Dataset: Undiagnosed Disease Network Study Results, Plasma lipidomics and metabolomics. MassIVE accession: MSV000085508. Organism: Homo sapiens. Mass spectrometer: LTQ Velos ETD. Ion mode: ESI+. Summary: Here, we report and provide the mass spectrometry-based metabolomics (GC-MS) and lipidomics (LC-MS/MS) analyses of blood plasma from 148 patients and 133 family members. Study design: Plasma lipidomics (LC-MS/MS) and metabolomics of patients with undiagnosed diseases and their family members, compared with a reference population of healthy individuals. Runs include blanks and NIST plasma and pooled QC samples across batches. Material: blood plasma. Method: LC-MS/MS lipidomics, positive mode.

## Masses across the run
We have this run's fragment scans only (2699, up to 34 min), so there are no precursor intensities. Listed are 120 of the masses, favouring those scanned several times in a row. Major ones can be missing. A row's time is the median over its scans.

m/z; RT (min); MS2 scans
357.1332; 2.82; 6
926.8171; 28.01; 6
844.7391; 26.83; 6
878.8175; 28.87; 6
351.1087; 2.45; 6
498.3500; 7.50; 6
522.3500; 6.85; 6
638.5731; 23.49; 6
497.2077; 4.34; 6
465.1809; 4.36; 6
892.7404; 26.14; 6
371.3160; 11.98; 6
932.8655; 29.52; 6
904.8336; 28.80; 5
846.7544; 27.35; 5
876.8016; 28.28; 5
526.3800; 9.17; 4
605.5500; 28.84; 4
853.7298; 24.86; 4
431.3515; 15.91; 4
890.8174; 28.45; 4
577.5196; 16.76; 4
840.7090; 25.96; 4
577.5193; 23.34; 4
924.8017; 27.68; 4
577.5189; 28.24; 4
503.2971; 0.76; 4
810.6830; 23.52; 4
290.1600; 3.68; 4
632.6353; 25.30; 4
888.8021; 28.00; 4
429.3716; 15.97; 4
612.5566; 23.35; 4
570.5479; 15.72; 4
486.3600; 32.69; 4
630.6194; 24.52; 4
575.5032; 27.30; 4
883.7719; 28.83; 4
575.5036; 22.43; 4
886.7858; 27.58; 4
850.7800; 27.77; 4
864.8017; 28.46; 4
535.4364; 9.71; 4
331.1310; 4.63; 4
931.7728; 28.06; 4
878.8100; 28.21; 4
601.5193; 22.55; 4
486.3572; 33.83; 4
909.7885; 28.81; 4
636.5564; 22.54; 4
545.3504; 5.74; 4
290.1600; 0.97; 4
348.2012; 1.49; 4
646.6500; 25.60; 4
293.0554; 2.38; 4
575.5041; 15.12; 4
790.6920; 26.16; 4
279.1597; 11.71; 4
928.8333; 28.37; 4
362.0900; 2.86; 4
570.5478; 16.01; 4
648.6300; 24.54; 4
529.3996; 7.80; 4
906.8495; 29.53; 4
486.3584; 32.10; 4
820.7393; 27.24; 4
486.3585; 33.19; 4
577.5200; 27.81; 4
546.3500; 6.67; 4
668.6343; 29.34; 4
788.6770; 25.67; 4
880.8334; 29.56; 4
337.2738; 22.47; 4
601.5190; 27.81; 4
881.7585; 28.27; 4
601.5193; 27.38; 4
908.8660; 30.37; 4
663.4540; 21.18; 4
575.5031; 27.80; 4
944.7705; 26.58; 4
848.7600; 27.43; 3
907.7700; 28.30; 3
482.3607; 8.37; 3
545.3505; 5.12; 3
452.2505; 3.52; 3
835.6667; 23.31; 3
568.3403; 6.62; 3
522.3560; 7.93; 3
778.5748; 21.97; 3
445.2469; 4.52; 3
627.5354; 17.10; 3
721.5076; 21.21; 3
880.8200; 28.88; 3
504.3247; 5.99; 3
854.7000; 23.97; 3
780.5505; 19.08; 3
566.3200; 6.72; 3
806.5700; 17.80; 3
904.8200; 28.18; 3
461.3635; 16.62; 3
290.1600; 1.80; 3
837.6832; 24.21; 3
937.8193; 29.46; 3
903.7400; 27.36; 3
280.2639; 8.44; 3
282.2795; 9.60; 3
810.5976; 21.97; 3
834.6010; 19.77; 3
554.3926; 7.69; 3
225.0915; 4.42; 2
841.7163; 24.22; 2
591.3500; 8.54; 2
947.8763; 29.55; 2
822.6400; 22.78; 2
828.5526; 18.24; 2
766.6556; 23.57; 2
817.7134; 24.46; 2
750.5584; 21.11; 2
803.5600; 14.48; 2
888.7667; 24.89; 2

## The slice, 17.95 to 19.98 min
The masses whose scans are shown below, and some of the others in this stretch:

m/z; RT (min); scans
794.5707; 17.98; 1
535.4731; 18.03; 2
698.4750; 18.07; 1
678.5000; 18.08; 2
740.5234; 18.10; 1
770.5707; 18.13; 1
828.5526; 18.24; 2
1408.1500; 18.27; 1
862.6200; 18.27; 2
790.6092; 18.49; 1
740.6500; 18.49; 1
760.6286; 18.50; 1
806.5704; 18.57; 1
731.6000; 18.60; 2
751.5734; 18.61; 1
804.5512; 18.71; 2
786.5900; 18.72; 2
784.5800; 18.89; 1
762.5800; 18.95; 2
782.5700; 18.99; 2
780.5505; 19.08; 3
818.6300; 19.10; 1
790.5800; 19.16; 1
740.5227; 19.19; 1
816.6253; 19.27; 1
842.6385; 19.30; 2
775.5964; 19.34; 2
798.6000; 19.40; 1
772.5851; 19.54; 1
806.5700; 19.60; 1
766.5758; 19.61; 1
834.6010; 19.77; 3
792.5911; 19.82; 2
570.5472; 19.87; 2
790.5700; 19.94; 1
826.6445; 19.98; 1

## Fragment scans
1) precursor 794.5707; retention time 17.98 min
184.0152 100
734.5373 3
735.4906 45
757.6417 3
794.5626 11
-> Ion C45H81NO8P+, likely [M+H]+ of C45H80NO8P; structure open. This scan alone may not settle the call. Estimated probability 0.81.
Fragment ions: m/z 184.0152 C7H7NO3P+; m/z 794.5626 C45H81NO8P+ precursor

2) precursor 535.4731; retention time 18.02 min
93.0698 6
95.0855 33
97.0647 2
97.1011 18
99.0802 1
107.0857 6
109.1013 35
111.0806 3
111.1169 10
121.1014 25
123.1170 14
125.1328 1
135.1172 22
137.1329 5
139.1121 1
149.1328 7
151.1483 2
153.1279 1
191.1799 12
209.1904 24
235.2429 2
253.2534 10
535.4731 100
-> Composition C34H63O4+; not identified further. Estimated probability 0.95. Likely class: Glycerolipids.
Fragment ions: m/z 93.0698 C7H9+; m/z 95.0855 C7H11+; m/z 97.0647 C6H9O+; m/z 97.1011 C7H13+; m/z 99.0802 C6H11O+; m/z 107.0857 C8H11+; m/z 109.1013 C8H13+; m/z 111.0806 C7H11O+; m/z 111.1169 C8H15+; m/z 121.1014 C9H13+; m/z 123.1170 C9H15+; m/z 135.1172 C10H15+; m/z 137.1329 C10H17+; m/z 149.1328 C11H17+; m/z 151.1483 C11H19+; m/z 153.1279 C10H17O+; m/z 191.1799 C14H23+; m/z 209.1904 C14H25O+; m/z 235.2429 C17H31+; m/z 253.2534 C17H33O+; m/z 535.4731 C34H63O4+ precursor

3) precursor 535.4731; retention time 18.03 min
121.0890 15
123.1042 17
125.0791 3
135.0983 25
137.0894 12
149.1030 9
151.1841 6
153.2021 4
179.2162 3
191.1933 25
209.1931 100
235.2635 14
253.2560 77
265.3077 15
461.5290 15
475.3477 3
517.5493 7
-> Ion formula probably C34H63O4+. This scan alone may not settle the call.

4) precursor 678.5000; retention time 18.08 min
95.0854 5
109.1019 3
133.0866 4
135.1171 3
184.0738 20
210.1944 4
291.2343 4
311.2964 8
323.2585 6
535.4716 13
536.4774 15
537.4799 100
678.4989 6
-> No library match. No confident formula. Precursor loses C2H8NO4P to 537.4799. Fragments with one fitting formula: 95.0854 C7H11+.

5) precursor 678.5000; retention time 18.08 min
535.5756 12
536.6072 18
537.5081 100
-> Ion formula probably C44H69ClNO2+. This scan alone may not settle the call.

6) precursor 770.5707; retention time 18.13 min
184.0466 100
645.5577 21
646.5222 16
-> Composition C43H81NO8P+; not identified further. This scan alone may not settle the call.

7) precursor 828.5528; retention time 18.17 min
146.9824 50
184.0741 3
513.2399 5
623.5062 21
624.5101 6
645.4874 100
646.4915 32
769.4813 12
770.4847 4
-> Ion C46H80NNaO8P+, likely [M+Na]+ of C46H80NO8P; structure open. Estimated probability 0.96. Likely class: Glycerophospholipids.
Fragment ions: m/z 146.9824 C2H5NaO4P+; m/z 513.2399 C27H39NaO6P+; m/z 623.5062 C41H67O4+; m/z 769.4813 C43H71NaO8P+

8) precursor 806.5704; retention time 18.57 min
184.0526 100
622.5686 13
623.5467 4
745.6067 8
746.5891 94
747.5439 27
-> Ion formula probably C46H81NO8P+. Estimated probability 0.62.

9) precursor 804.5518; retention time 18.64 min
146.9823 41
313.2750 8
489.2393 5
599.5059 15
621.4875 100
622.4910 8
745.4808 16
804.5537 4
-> Ion C44H80NNaO8P+, likely [M+Na]+ of C44H80NO8P; structure open. Estimated probability 0.95.
Fragment ions: m/z 146.9823 C2H5NaO4P+; m/z 313.2750 C19H37O3+; m/z 489.2393 C25H39NaO6P+; m/z 599.5059 C39H67O4+; m/z 745.4808 C41H71NaO8P+; m/z 804.5537 C44H80NNaO8P+ precursor

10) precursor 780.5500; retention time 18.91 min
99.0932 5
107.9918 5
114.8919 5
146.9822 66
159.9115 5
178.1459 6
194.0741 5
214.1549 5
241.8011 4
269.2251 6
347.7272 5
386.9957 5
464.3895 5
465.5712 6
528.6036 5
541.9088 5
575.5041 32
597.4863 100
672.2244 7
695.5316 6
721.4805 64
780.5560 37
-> Ion C42H80NNaO8P+, likely [M+Na]+ of C42H80NO8P; structure open. Estimated probability 0.80.
Fragment ions: m/z 146.9822 C2H5NaO4P+; m/z 721.4805 C39H71NaO8P+; m/z 780.5560 C42H80NNaO8P+ precursor

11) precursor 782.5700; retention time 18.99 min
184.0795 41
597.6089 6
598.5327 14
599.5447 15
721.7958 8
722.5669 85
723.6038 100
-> Composition C44H81NO8P+; not identified further. This scan alone may not settle the call.

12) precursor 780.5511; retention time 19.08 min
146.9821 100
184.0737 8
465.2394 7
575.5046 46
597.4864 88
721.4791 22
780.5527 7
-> Ion C42H80NNaO8P+, likely [M+Na]+ of C42H80NO8P; structure open. Estimated probability 0.83. Likely class: Glycerophospholipids.
Fragment ions: m/z 146.9821 C2H5NaO4P+; m/z 465.2394 C23H39NaO6P+; m/z 721.4791 C39H71NaO8P+; m/z 780.5527 C42H80NNaO8P+ precursor

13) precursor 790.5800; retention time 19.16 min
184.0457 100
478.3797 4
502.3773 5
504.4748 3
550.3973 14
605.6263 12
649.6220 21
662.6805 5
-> Ion formula probably C46H81NO7P+.

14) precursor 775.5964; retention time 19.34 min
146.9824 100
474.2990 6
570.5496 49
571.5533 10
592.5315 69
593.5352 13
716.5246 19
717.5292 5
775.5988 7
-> Ion formula probably C42H84N2O8P+. This scan alone may not settle the call. Estimated probability 0.80.
Fragment ions: m/z 474.2990 C24H45NO6P+; m/z 592.5315 C37H70NO4+; m/z 716.5246 C39H75NO8P+; m/z 775.5988 C42H84N2O8P+ precursor

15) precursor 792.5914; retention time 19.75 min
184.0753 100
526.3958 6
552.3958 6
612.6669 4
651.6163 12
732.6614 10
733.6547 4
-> Probably PC O-38:6, C46H82NO7P, as [M+H]+. Estimated probability 0.81.
Fragment ions: m/z 184.0753 C12H10NO+

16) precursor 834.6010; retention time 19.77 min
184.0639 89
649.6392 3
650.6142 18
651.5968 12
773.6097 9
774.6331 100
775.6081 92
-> Ion formula probably C48H85NO8P+. This scan alone may not settle the call.

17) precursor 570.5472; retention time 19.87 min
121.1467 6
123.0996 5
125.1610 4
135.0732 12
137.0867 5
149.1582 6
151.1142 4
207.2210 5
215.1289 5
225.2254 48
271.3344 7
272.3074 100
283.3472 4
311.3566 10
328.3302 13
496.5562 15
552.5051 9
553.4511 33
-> Ion formula probably C35H72NO4+. This scan alone may not settle the call.

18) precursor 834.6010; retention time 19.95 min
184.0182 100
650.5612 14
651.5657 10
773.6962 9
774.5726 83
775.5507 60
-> Ion formula probably C48H85NO8P+.

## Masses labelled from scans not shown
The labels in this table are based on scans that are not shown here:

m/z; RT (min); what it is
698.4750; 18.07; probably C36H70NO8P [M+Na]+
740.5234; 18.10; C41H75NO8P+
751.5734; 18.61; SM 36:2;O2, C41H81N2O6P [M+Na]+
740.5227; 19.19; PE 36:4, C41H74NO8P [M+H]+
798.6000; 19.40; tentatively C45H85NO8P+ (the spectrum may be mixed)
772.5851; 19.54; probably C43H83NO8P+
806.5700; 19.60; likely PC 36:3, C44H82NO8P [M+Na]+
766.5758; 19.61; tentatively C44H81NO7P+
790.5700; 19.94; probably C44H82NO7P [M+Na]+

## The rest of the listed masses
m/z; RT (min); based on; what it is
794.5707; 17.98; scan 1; probably C45H80NO8P [M+H]+
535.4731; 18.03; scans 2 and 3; C34H63O4+
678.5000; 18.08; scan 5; tentatively C44H69ClNO2+
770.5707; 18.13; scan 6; probably C43H81NO8P+
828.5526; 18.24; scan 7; probably C46H80NO8P [M+Na]+
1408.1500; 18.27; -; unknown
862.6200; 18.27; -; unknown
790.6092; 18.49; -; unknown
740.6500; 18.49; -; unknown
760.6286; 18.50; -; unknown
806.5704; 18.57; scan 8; tentatively C46H81NO8P+
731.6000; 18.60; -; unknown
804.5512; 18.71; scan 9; probably C44H80NO8P [M+Na]+
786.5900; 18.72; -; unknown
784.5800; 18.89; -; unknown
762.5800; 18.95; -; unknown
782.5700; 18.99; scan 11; probably C44H81NO8P+
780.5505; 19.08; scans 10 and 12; probably C42H80NO8P [M+Na]+
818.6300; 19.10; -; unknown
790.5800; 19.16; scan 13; tentatively C46H81NO7P+
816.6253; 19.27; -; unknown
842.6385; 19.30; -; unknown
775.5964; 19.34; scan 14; tentatively C42H84N2O8P+
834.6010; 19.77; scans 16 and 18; tentatively C48H85NO8P+
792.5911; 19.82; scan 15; likely PC O-38:6, C46H82NO7P [M+H]+
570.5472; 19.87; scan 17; tentatively C35H72NO4+
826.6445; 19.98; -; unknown